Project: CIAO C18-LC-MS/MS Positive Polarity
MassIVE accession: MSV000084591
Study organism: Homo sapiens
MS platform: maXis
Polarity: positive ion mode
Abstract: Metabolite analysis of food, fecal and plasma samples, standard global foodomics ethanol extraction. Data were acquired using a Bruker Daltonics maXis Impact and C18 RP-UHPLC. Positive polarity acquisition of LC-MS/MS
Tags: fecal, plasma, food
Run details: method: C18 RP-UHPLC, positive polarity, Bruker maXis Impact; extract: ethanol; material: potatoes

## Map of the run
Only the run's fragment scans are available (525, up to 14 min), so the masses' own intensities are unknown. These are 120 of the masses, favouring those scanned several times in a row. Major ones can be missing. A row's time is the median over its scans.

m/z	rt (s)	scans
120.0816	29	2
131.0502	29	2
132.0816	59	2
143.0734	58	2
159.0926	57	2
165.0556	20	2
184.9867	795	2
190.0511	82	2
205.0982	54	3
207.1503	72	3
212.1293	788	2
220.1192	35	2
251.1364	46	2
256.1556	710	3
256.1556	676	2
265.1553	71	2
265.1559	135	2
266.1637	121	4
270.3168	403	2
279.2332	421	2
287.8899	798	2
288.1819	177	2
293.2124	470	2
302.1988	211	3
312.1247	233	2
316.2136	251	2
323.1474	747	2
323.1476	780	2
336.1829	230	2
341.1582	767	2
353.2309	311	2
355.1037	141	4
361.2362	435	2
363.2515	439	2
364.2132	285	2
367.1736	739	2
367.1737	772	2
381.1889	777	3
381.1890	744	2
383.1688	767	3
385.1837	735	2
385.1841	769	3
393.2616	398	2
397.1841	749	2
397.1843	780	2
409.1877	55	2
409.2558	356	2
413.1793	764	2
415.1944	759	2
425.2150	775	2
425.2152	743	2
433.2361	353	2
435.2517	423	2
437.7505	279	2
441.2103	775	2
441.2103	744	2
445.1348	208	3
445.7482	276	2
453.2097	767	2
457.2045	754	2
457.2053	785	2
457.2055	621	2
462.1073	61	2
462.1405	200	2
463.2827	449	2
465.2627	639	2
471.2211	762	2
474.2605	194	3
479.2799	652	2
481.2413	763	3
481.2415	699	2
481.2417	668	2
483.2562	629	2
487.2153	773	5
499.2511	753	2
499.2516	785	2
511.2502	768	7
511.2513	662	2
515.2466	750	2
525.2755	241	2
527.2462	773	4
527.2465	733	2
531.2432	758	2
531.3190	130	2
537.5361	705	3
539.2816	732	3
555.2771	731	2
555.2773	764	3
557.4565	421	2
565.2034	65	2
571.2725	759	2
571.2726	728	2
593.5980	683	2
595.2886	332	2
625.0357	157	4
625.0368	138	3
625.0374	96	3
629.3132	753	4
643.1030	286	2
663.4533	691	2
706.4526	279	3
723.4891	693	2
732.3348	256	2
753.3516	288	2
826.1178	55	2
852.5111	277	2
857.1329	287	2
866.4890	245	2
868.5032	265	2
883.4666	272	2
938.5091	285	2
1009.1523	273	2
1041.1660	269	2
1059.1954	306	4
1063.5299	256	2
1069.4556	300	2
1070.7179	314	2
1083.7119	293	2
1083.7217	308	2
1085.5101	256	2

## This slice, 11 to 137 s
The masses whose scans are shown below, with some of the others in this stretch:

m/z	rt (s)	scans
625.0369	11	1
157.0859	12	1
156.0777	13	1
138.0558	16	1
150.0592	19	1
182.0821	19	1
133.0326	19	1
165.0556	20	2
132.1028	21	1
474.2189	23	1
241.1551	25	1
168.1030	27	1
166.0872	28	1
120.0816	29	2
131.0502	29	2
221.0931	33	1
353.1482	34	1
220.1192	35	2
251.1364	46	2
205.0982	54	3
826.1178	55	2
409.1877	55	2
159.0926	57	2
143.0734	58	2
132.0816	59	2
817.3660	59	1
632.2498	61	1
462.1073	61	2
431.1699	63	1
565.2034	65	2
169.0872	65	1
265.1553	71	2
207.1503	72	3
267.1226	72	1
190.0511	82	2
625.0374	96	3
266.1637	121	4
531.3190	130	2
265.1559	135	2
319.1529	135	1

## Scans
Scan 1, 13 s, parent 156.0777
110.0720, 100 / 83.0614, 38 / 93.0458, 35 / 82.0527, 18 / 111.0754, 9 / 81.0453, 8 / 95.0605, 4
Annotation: [M+H]+ of histidine (C6H9N3O2); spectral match. NC(Cc1cnc[nH]1)C(=O)O. Class: Carboxylic acids and derivatives.
Annotated peaks: 110.0720 = C5H8N3+ histidine immonium; 95.0605 = C5H7N2+; 93.0458 = C5H5N2+; 83.0614 = C4H7N2+ from *Cc1cnc[nH]1; 81.0453 = C4H5N2+ from *Cc1cnc[nH]1

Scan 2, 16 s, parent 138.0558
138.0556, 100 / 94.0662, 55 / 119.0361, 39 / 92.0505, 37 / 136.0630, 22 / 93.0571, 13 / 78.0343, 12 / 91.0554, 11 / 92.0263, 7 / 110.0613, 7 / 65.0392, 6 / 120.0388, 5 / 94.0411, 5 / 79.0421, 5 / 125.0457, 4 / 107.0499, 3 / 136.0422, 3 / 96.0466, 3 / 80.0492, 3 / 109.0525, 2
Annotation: The ion is C7H8NO2+. Likely class: Pyridines and derivatives.
Annotated peaks: 138.0556 = precursor; 110.0613 = C6H8NO+; 94.0662 = C6H8N+; 93.0571 = C6H7N+•; 92.0505 = C6H6N+; 92.0263 = C6H4O+•; 80.0492 = C5H6N+; 78.0343 = C5H4N+; 65.0392 = C5H5+

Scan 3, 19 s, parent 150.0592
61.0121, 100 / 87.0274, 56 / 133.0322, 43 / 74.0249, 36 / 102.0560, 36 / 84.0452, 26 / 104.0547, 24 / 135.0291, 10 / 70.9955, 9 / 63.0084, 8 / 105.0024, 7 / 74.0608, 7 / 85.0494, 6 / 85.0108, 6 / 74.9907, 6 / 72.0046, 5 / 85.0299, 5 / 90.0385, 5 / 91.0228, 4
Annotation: C5H11NO2S, seen as [M+H]+; assigned to Methionine, CSCCC(N)C(=O)O. Likely class: Carboxylic acids and derivatives.
Annotated peaks: 133.0322 = C5H9O2S+; 102.0560 = C4H8NO2+; 91.0228 = C3H7OS+; 90.0385 = C3H8NS+; 87.0274 = C4H7S+; 85.0299 = C4H5O2+; 85.0108 = C4H5S+; 84.0452 = C4H6NO+; 74.9907 = C2H3OS+; 74.0608 = C3H8NO+; 74.0249 = C2H4NO2+; 70.9955 = C3H3S+; 61.0121 = C2H5S+
Possible structures for C5H11NO2S [M+H]+ (probability): Methionine, CSCCC(N)C(=O)O (0.96); other (0.04)

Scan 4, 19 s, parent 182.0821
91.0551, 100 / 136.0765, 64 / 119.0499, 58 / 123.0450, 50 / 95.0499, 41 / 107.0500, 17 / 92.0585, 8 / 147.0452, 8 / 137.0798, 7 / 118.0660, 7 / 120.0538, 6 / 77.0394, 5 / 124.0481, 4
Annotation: Level 2: Tyrosine | C9H11NO3 | [M+H]+ | c1cc(CC(N)C(=O)O)ccc1O. Compound class: Organic acids and derivatives > Carboxylic acids and derivatives.
Annotated peaks: 147.0452 = C9H7O2+; 136.0765 = C8H10NO+ tyrosine immonium; 119.0499 = C8H7O+; 118.0660 = C8H8N+; 107.0500 = C7H7O+ hydroxybenzyl; 95.0499 = C6H7O+ from *c1ccc(O)cc1; 91.0551 = C7H7+ benzyl/tropylium; 77.0394 = C6H5+ phenyl

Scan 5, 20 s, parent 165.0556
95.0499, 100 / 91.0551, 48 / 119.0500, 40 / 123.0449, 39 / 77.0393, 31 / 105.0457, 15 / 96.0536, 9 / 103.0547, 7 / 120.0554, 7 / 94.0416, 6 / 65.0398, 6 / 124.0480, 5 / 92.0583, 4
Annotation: Elutes with scan 4, and together they fit one molecule, C9H11NO3, as [M+H]+ there and [M+H-NH3]+ here. That would make the ion C9H9O3+.
Annotated peaks: 119.0500 = C8H7O+; 103.0547 = C8H7+; 95.0499 = C6H7O+; 91.0551 = C7H7+; 77.0393 = C6H5+; 65.0398 = C5H5+

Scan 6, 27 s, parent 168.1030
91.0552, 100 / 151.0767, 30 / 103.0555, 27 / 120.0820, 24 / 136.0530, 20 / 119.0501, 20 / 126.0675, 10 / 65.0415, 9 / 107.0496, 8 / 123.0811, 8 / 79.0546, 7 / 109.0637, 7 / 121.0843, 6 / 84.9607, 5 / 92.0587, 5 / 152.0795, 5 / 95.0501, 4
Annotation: Ion C9H14NO2+, likely [M+H]+ of C9H13NO2; structure open.
Annotated peaks: 151.0767 = C9H11O2+; 136.0530 = C8H8O2+•; 123.0811 = C8H11O+; 120.0820 = C8H10N+; 119.0501 = C8H7O+; 107.0496 = C7H7O+; 103.0555 = C8H7+; 95.0501 = C6H7O+; 91.0552 = C7H7+; 79.0546 = C6H7+

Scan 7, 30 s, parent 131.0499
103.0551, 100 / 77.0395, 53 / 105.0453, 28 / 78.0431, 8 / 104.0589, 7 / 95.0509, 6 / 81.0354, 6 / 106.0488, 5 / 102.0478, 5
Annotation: The ion is C9H7O+.
Annotated peaks: 103.0551 = C8H7+; 77.0395 = C6H5+

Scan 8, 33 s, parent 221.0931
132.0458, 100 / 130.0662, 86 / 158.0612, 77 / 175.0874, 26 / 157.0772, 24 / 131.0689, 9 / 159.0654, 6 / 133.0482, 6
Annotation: Ion C11H13N2O3+, likely [M+H]+ of C11H12N2O3; structure open. Likely class: Indoles and derivatives.
Annotated peaks: 175.0874 = C10H11N2O+; 158.0612 = C10H8NO+; 157.0772 = C10H9N2+; 132.0458 = C8H6NO+; 130.0662 = C9H8N+
Possible structures for C11H12N2O3 [M+H]+ (probability): Oxindolylalanine, NC(CC1C(=O)Nc2ccccc21)C(=O)O (0.39); 2-amino-3-(3-hydroxyindol-3-yl)propanoic acid, NC(CC1(O)C=Nc2ccccc21)C(=O)O (0.05); 2-(3-amino-2-oxo-3,4-dihydro-1H-quinolin-4-yl)acetic acid, NC1C(=O)Nc2ccccc2C1CC(=O)O (0.04); NC1CC2(O)C(O)c3ccccc3N2C1=O (in silico) (0.03); other (0.49)

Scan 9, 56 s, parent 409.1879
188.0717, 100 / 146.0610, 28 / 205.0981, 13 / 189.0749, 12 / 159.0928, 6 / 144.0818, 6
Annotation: The ion is C22H25N4O4+. Likely class: Indoles and derivatives.
Annotated peaks: 205.0981 = C11H13N2O2+; 188.0717 = C11H10NO2+; 159.0928 = C10H11N2+; 146.0610 = C9H8NO+; 144.0818 = C10H10N+

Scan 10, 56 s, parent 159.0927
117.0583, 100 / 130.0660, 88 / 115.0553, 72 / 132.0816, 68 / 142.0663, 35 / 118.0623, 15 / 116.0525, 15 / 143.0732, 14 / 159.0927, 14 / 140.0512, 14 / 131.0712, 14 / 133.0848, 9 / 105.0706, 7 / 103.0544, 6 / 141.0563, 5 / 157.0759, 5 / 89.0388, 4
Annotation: Ion C10H11N2+, likely [M+H]+ of C10H10N2; structure open. Likely class: Indoles and derivatives.
Annotated peaks: 159.0927 = precursor; 143.0732 = C10H9N+•; 142.0663 = C10H8N+; 132.0816 = C9H10N+; 130.0660 = C9H8N+; 117.0583 = C8H7N+•; 115.0553 = C9H7+; 105.0706 = C8H9+; 103.0544 = C8H7+; 89.0388 = C7H5+
Possible structures for C10H10N2 [M+H]+ (probability): 1,2,3,4-tetrahydropyrrolo[2,3-b]indole, c1ccc2c3c([nH]c2c1)NCC3 (0.39); 3-(aziridin-2-yl)-1H-indole, c1ccc2c(C3CN3)c[nH]c2c1 (0.10); 2-(1H-indol-3-yl)ethanimine, N=CCc1c[nH]c2ccccc12 (0.06); other (0.45)

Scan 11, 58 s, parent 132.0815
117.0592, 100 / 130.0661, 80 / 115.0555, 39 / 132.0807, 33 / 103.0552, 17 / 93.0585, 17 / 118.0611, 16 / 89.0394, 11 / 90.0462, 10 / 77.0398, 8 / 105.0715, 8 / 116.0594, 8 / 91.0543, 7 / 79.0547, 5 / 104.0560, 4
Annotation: The ion is C9H10N+. May be an in-source fragment.
Annotated peaks: 132.0807 = precursor; 117.0592 = C8H7N+•; 115.0555 = C9H7+; 105.0715 = C8H9+; 103.0552 = C8H7+; 93.0585 = C6H7N+•; 91.0543 = C7H7+; 89.0394 = C7H5+; 79.0547 = C6H7+; 77.0398 = C6H5+

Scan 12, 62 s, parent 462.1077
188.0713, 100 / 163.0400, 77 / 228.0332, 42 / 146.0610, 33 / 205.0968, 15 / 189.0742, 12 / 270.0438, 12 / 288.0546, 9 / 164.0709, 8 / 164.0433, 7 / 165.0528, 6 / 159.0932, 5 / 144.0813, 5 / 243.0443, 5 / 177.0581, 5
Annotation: Best formula C20H12FN9O4 as [M+H]+; not identified further.
Annotated peaks: 163.0400 = C9H7O3+; 146.0610 = C9H8NO+

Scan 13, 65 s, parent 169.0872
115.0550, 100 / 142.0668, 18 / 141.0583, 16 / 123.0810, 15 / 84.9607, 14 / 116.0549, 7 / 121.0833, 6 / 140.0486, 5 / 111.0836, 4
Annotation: Best ion formula, uncertain: C9H13O3+. May be an in-source fragment.
Annotated peaks: 123.0810 = C8H11O+; 115.0550 = C9H7+

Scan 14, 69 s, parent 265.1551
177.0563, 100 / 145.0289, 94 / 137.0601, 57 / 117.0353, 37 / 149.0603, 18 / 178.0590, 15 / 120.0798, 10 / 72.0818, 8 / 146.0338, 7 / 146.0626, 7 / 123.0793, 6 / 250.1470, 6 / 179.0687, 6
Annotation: [M+H]+ of C14H20N2O3. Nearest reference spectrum Feruloylputrescine, COc1cc(C=CC(=O)NCCCCN)ccc1O; the fit is partial, so an isomer is as likely. (Cinnamic acids and derivatives).
Annotated peaks: 177.0563 = C10H9O3+; 149.0603 = C9H9O2+; 145.0289 = C9H5O2+; 117.0353 = C8H5O+; 72.0818 = C4H10N+

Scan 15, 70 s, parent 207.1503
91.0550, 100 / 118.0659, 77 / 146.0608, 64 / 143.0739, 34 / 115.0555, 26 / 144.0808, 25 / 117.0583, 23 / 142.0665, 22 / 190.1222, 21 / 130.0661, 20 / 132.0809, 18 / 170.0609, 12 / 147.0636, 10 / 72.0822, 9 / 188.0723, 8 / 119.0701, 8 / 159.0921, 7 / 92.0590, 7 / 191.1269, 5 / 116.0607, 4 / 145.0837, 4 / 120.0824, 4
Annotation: Ion C12H19N2O+, likely [M+H]+ of C12H18N2O; structure open.
Annotated peaks: 159.0921 = C10H11N2+; 143.0739 = C10H9N+•; 132.0809 = C9H10N+; 130.0661 = C9H8N+; 120.0824 = C8H10N+; 118.0659 = C8H8N+; 117.0583 = C8H7N+•; 115.0555 = C9H7+; 91.0550 = C7H7+; 72.0822 = C4H10N+

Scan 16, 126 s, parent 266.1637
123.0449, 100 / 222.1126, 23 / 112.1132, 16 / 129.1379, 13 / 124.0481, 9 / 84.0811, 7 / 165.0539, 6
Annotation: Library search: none. No formula scored well. Fragments with one fitting formula: 112.1132 C7H14N+, 84.0811 C5H10N+.

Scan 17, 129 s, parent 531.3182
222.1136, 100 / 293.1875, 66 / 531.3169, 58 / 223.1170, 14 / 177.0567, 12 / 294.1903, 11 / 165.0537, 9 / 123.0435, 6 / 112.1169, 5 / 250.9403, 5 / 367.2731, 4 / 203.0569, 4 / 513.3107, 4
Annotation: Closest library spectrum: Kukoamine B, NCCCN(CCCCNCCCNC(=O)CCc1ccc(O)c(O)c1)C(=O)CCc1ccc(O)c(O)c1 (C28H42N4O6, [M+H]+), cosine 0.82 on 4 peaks; too weak to name it. No formula scored well.

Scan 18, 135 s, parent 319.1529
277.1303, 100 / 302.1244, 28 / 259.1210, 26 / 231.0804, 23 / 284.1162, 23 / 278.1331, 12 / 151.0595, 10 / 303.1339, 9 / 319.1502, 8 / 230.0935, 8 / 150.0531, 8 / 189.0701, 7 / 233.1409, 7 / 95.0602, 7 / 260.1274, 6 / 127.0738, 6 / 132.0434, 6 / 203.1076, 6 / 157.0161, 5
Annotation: Best ion formula, uncertain: C14H19N6O3+.
Annotated peaks: 319.1502 = precursor; 284.1162 = C14H14N5O2+; 277.1303 = C13H17N4O3+; 259.1210 = C13H15N4O2+; 233.1409 = C12H17N4O+; 230.0935 = C12H12N3O2+; 95.0602 = C5H7N2+

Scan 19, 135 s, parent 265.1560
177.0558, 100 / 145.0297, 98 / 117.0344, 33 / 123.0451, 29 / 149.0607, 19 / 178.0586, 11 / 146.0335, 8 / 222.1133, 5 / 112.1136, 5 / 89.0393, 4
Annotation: Level 3: C14H20N2O3 | [M+H]+ | Feruloylputrescine or isomer | COc1cc(C=CC(=O)NCCCCN)ccc1O. Belongs to Phenylpropanoids and polyketides > Cinnamic acids and derivatives.
Annotated peaks: 177.0558 = C10H9O3+; 149.0607 = C9H9O2+; 145.0297 = C9H5O2+; 117.0344 = C8H5O+; 89.0393 = C7H5+

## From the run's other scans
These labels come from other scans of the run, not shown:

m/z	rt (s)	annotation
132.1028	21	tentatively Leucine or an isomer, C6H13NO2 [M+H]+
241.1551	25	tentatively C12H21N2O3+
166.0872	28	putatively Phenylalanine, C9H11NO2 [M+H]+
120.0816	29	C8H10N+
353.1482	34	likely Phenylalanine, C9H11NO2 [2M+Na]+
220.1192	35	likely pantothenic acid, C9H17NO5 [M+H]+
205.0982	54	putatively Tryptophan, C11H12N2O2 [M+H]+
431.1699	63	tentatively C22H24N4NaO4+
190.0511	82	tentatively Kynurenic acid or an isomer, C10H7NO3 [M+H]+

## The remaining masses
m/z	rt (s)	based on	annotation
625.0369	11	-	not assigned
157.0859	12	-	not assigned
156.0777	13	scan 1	putatively histidine, C6H9N3O2 [M+H]+
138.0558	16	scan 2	C7H8NO2+
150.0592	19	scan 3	Methionine, C5H11NO2S [M+H]+
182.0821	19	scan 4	putatively Tyrosine, C9H11NO3 [M+H]+
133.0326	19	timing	probably [M+H-NH3]+ of the molecule that gives 150.0592 (Methionine)
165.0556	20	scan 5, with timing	probably [M+H-NH3]+ of the molecule that gives 182.0821 (putatively Tyrosine)
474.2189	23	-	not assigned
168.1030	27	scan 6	probably C9H13NO2 [M+H]+
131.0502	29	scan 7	C9H7O+
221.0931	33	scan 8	probably C11H12N2O3 [M+H]+
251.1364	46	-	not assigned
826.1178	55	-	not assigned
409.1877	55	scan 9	C22H25N4O4+
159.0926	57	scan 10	probably C10H10N2 [M+H]+
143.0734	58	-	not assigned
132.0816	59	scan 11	C9H10N+
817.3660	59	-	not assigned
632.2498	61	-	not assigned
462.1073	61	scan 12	probably C20H12FN9O4 [M+H]+
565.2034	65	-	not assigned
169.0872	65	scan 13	tentatively C9H13O3+
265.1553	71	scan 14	tentatively Feruloylputrescine or an isomer, C14H20N2O3 [M+H]+
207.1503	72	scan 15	probably C12H18N2O [M+H]+
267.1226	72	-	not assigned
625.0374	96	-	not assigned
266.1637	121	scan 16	not assigned
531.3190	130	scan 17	not assigned
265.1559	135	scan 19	tentatively Feruloylputrescine or an isomer, C14H20N2O3 [M+H]+
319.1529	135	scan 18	tentatively C14H19N6O3+

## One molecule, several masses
- At 19 s, 2 masses probably come from one molecule, Methionine (C5H11NO2S): 150.0592 [M+H]+ and 133.0326 [M+H-NH3]+.
- At 19 s, 2 masses probably come from one molecule, putatively Tyrosine (C9H11NO3): 182.0821 [M+H]+ and 165.0556 [M+H-NH3]+.